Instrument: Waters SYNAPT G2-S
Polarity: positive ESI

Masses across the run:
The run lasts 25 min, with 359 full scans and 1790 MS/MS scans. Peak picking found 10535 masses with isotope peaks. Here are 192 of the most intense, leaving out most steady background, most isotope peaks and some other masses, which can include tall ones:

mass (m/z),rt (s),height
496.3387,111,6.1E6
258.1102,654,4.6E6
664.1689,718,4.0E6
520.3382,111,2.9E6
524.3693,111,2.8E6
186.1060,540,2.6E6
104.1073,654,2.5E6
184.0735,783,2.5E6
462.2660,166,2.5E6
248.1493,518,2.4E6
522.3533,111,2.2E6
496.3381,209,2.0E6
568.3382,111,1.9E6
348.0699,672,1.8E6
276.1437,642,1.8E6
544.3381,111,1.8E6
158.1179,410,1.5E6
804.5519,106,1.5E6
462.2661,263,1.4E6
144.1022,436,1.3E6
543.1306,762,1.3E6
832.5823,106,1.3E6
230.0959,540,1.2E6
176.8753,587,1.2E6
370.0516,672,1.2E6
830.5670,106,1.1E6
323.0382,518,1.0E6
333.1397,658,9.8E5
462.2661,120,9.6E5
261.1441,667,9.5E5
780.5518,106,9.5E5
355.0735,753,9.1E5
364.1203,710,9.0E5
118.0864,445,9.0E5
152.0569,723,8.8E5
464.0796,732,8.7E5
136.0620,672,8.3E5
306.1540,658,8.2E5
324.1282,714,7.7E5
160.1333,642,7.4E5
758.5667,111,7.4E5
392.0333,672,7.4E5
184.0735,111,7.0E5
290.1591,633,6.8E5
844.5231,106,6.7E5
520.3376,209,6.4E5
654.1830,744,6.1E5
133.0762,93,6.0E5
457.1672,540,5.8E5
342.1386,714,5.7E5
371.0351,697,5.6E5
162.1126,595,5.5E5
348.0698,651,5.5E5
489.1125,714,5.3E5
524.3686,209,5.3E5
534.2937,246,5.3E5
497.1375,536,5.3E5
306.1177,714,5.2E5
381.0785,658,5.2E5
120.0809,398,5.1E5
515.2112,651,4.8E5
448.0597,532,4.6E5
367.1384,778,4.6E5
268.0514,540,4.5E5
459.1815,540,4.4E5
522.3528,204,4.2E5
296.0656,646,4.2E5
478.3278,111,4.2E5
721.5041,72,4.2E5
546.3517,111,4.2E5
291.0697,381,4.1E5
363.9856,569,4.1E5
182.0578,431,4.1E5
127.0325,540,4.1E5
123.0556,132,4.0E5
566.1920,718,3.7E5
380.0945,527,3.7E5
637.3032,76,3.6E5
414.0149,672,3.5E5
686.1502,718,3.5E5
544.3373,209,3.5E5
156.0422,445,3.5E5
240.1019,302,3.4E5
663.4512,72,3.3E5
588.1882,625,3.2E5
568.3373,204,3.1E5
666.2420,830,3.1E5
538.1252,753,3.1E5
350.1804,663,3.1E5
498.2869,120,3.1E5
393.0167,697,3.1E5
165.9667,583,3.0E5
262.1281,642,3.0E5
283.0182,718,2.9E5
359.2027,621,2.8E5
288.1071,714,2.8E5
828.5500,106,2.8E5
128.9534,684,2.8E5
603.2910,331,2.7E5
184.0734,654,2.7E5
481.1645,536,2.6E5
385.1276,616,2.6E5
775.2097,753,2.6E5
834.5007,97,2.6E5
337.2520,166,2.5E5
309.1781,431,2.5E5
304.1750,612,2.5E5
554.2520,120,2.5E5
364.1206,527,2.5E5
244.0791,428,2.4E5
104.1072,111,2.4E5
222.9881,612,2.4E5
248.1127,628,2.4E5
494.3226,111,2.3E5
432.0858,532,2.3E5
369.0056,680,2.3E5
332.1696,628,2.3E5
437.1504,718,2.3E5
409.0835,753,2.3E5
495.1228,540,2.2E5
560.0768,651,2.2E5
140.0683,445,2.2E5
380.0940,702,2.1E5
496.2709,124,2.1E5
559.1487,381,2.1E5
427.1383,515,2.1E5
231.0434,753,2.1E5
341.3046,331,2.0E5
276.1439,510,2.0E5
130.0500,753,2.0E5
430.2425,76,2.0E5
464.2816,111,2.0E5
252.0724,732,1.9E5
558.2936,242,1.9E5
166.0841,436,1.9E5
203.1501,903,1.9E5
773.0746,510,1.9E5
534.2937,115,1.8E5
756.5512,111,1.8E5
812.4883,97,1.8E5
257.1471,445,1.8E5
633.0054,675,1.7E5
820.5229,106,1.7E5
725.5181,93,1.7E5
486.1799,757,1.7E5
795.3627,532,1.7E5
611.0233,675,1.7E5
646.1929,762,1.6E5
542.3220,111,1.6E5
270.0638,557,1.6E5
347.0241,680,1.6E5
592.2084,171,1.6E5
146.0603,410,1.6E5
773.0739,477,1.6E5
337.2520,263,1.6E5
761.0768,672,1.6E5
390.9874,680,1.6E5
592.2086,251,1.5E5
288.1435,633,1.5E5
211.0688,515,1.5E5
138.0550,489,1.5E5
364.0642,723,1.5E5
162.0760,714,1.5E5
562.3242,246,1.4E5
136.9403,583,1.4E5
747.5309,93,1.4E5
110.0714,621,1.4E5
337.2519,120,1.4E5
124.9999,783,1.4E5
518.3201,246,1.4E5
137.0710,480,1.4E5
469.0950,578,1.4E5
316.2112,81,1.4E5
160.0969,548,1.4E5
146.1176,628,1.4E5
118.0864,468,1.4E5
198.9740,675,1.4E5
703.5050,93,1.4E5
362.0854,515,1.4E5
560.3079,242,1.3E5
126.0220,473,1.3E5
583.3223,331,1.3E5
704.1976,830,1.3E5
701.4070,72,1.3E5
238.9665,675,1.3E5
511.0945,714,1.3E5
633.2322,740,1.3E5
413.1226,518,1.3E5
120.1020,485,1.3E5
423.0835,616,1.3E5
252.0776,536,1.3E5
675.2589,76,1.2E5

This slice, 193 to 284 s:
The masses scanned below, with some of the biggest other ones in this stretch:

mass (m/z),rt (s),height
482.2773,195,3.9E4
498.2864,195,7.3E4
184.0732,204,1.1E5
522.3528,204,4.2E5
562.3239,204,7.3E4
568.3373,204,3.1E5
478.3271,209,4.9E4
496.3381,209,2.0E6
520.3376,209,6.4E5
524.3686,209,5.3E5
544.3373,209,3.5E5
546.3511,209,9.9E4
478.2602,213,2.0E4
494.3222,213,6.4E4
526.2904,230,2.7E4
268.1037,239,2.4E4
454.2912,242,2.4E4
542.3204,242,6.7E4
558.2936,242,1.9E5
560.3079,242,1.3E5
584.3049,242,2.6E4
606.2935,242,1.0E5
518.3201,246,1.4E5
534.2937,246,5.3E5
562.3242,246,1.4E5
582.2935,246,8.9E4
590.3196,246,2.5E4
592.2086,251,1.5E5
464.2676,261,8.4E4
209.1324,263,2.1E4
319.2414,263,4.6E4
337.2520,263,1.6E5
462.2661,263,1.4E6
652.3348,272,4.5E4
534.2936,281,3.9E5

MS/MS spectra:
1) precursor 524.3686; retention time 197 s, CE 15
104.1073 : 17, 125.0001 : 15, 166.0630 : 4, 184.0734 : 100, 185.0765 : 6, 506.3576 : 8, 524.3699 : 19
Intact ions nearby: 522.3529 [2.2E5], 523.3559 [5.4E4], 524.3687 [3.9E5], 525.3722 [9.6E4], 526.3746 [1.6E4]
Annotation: Lipid: LPC 18:0 (C26H54NO7P, [M+H]+).

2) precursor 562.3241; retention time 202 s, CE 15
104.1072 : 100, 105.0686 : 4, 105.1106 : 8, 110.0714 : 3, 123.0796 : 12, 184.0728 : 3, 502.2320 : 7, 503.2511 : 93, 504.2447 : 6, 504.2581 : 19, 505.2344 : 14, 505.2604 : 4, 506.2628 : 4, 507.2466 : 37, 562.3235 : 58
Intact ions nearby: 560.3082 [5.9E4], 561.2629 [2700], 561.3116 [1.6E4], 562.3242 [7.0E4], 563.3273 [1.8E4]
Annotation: Elutes with scan 1, and together they fit one molecule, C26H54NO7P, as [M+H]+ there and [M+K]+ here. A weak lead: LPC 18:0, C26H54NO7P, [M+K]+. A better scan would help confirm this. (p = 0.69)

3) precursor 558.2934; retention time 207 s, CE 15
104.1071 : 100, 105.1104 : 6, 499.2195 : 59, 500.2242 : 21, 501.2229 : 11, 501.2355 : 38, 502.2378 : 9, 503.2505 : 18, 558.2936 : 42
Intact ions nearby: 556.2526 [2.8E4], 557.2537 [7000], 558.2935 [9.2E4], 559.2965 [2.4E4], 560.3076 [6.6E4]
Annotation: A weak lead: LPC 18:2, C26H50NO7P, [M+K]+. (p = 0.66)

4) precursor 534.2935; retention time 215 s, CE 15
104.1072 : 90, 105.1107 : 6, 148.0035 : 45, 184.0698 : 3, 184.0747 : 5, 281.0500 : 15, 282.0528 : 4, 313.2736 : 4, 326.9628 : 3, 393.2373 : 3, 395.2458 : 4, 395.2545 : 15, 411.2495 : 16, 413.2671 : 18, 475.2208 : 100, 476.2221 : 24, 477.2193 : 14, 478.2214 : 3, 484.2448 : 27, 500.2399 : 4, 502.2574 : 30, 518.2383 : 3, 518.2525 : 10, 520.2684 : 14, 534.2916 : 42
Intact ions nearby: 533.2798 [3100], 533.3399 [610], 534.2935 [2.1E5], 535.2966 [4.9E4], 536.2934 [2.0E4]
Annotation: Probably LPC 16:0, C24H50NO7P, as [M+K]+. (p = 0.82)

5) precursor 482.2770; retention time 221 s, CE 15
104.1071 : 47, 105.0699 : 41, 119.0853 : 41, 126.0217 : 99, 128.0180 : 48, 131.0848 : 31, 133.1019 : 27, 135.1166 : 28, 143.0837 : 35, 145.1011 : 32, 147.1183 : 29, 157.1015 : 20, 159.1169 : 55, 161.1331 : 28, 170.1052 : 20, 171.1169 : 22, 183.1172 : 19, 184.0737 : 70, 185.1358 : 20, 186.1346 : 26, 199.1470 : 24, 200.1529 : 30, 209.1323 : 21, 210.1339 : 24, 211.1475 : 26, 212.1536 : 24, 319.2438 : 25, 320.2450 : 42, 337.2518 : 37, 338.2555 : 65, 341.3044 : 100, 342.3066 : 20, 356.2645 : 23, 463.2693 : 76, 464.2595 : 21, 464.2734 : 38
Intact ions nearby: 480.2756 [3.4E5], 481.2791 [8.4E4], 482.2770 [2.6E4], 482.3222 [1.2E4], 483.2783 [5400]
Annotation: Low-mass fragments fit 159.1169 C12H15+, 145.1011 C11H13+, 119.0853 C9H11+, 105.0699 C8H9+, 104.1071 C5H14NO+.

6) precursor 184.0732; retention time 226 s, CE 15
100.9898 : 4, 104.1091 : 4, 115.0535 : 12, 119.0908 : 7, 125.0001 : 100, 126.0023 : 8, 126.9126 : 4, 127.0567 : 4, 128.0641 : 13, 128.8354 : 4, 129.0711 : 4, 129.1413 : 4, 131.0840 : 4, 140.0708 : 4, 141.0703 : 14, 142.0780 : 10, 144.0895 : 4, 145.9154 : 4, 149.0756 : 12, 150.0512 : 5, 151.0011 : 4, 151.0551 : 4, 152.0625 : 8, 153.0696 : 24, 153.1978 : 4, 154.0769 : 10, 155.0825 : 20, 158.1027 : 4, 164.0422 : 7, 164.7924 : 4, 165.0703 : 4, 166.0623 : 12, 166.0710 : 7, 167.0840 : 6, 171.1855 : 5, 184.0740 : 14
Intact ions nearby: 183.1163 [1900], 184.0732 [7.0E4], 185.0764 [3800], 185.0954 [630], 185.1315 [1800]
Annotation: This mass peaks at the same time as that of scan 1, whose fragments include this mass, so it may be a piece broken off in the ion source. Without that clue: Best ion formula, uncertain: C5H15NO4P+. A better scan would help confirm this. (p = 0.74).
Possible structures for C5H14NO4P [M+H]+ (probability): 0.18 Phosphocholine, C[N+](C)(C)CCOP(=O)([O-])O | 0.82 not listed

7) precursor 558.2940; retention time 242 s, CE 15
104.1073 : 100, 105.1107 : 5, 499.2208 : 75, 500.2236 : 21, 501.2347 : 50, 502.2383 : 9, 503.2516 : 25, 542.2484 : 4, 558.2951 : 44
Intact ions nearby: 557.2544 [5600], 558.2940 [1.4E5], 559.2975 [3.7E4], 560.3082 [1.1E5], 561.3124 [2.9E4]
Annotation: A weak lead: LPC 18:2, C26H50NO7P, [M+K]+. (p = 0.67)

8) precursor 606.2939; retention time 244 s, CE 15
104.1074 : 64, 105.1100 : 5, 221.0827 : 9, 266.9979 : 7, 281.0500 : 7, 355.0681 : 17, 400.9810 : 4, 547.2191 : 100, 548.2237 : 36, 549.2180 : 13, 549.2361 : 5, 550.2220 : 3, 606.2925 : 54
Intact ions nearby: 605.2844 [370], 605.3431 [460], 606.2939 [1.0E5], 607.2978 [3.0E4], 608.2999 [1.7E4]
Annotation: Ion formula C30H50KNO7P+; adduct and structure open. This ion alone may not settle the call.

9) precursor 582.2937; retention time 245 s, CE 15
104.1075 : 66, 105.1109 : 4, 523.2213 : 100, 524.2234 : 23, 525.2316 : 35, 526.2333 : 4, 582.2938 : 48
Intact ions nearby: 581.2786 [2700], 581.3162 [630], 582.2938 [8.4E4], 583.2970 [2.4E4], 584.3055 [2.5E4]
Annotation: Best ion formula, uncertain: C28H50KNO7P+. (p = 0.58)

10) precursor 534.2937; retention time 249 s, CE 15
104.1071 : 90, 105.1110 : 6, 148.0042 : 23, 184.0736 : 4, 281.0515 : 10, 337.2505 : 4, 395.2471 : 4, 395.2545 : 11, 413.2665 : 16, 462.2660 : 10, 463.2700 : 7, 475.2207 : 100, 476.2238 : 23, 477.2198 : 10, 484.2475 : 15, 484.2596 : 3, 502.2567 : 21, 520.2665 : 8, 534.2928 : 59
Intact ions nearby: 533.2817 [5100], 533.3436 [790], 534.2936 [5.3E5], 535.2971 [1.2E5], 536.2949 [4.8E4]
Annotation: Assigned product ions: 475.2207 C21H41KO7P+, 104.1071 C5H14NO+. Probably LPC 16:0, C24H50NO7P, as [M+K]+. (p = 0.82)

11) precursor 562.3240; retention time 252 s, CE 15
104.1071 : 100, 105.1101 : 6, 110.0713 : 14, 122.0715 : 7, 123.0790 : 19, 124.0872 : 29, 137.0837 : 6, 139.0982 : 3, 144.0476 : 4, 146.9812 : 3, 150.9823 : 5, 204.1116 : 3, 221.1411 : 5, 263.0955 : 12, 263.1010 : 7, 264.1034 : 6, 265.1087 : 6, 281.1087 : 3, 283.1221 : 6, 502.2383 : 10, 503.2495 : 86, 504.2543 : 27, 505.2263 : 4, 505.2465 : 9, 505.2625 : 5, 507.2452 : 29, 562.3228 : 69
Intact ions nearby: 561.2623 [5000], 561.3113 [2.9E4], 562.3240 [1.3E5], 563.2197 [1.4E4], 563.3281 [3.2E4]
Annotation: Low-mass fragments fit 110.0713 C5H8N3+, 104.1071 C5H14NO+.

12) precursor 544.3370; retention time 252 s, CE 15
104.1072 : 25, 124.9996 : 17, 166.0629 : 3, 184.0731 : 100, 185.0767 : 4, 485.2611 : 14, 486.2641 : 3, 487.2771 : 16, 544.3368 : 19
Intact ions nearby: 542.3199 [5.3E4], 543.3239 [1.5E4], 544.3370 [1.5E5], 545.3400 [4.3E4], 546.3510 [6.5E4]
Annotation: Probably LPC 20:4, C28H50NO7P, as [M+H]+. (p = 0.90)

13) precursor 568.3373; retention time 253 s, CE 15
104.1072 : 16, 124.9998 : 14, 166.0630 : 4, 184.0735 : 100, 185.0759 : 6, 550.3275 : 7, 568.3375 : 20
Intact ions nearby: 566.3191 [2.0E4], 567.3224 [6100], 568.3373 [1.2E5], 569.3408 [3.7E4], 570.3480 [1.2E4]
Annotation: A weak lead: LPC 22:6, C30H50NO7P, [M+H]+. (p = 0.66)

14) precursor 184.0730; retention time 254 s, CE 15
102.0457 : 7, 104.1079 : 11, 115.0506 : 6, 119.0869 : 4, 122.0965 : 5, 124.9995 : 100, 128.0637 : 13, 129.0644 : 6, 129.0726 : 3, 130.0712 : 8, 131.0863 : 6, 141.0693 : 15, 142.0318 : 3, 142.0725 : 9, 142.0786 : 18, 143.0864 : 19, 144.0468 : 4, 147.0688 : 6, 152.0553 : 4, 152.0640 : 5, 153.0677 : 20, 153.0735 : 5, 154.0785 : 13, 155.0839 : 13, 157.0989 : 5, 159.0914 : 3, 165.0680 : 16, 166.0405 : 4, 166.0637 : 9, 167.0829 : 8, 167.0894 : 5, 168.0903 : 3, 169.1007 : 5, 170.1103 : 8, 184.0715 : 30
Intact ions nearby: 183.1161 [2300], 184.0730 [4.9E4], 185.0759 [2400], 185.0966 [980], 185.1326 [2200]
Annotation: This mass peaks at the same time as that of scan 1, whose fragments include this mass, so it may be a piece broken off in the ion source. From this scan alone: Best ion formula, uncertain: C5H15NO4P+. Possibly formed in the source.

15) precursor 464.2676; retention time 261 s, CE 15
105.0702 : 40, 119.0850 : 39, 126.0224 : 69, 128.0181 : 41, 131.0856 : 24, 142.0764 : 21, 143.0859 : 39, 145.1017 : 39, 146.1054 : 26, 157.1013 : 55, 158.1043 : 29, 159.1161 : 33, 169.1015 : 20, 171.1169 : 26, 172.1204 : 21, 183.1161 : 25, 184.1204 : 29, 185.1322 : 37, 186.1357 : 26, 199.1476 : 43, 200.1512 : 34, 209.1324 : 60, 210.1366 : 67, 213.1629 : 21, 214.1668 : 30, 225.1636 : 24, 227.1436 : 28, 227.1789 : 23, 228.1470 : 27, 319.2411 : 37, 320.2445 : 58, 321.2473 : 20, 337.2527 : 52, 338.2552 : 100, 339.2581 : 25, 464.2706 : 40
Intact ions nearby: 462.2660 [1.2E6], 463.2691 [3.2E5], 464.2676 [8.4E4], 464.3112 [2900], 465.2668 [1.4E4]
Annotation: Low-mass fragments fit 157.1013 C12H13+, 145.1017 C11H13+, 143.0859 C11H11+, 119.0850 C9H11+, 105.0702 C8H9+.

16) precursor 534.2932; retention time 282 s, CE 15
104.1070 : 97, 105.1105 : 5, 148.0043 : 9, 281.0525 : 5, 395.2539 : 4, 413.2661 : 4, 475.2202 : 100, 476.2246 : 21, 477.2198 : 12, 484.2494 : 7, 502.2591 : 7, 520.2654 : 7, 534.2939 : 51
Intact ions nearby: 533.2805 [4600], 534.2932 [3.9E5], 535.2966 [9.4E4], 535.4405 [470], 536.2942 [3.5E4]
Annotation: Probably LPC 16:0, C24H50NO7P, as [M+K]+. (p = 0.83)

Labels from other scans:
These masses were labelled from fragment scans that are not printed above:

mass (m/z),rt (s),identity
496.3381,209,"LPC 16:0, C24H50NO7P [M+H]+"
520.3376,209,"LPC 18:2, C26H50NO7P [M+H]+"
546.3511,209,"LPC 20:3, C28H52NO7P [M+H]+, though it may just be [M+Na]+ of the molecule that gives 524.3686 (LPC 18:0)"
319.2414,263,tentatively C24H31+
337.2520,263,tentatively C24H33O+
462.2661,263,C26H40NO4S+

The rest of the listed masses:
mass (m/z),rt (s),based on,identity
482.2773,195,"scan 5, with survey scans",probably an isotope peak of 480.2762
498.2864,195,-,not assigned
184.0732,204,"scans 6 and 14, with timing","C5H15NO4P+, probably an in-source fragment of the molecule that gives 524.3686 (LPC 18:0)"
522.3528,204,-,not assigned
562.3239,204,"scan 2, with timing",probably [M+K]+ of the molecule that gives 524.3686 (LPC 18:0)
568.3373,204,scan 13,"tentatively LPC 22:6, C30H50NO7P [M+H]+"
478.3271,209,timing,probably [M+H-H2O]+ of the molecule that gives 496.3381 (LPC 16:0)
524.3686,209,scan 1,"LPC 18:0, C26H54NO7P [M+H]+"
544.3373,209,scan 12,"likely LPC 20:4, C28H50NO7P [M+H]+"
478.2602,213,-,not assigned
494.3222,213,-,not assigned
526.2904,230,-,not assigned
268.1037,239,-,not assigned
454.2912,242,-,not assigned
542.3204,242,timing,probably [M+Na]+ of the molecule that gives 558.2936 (tentatively LPC 18:2)
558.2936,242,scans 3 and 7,"tentatively LPC 18:2, C26H50NO7P [M+K]+"
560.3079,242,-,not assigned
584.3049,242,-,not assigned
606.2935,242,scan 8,probably C30H50KNO7P+
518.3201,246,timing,probably [M+Na]+ of the molecule that gives 534.2937 (likely LPC 16:0)
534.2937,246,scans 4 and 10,"likely LPC 16:0, C24H50NO7P [M+K]+"
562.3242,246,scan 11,not assigned
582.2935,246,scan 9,tentatively C28H50KNO7P+
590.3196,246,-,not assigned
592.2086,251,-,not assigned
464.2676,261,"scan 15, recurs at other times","not assigned (perhaps background, or a peak's tail)"
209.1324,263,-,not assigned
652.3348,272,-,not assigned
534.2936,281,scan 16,"likely LPC 16:0, C24H50NO7P [M+K]+"

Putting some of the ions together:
- At 209 s, 3 masses probably come from one molecule, LPC 18:0 (C26H54NO7P): 524.3686 [M+H]+, 562.3239 [M+K]+ and 184.0732 fragment.
- At 209 s, 2 masses probably come from one molecule, LPC 16:0 (C24H50NO7P): 496.3381 [M+H]+ and 478.3271 [M+H-H2O]+.
- At 242 s, 2 masses probably come from one molecule, tentatively LPC 18:2 (C26H50NO7P): 558.2936 [M+K]+ and 542.3204 [M+Na]+.
- At 246 s, 2 masses probably come from one molecule, likely LPC 16:0 (C24H50NO7P): 534.2937 [M+K]+ and 518.3201 [M+Na]+.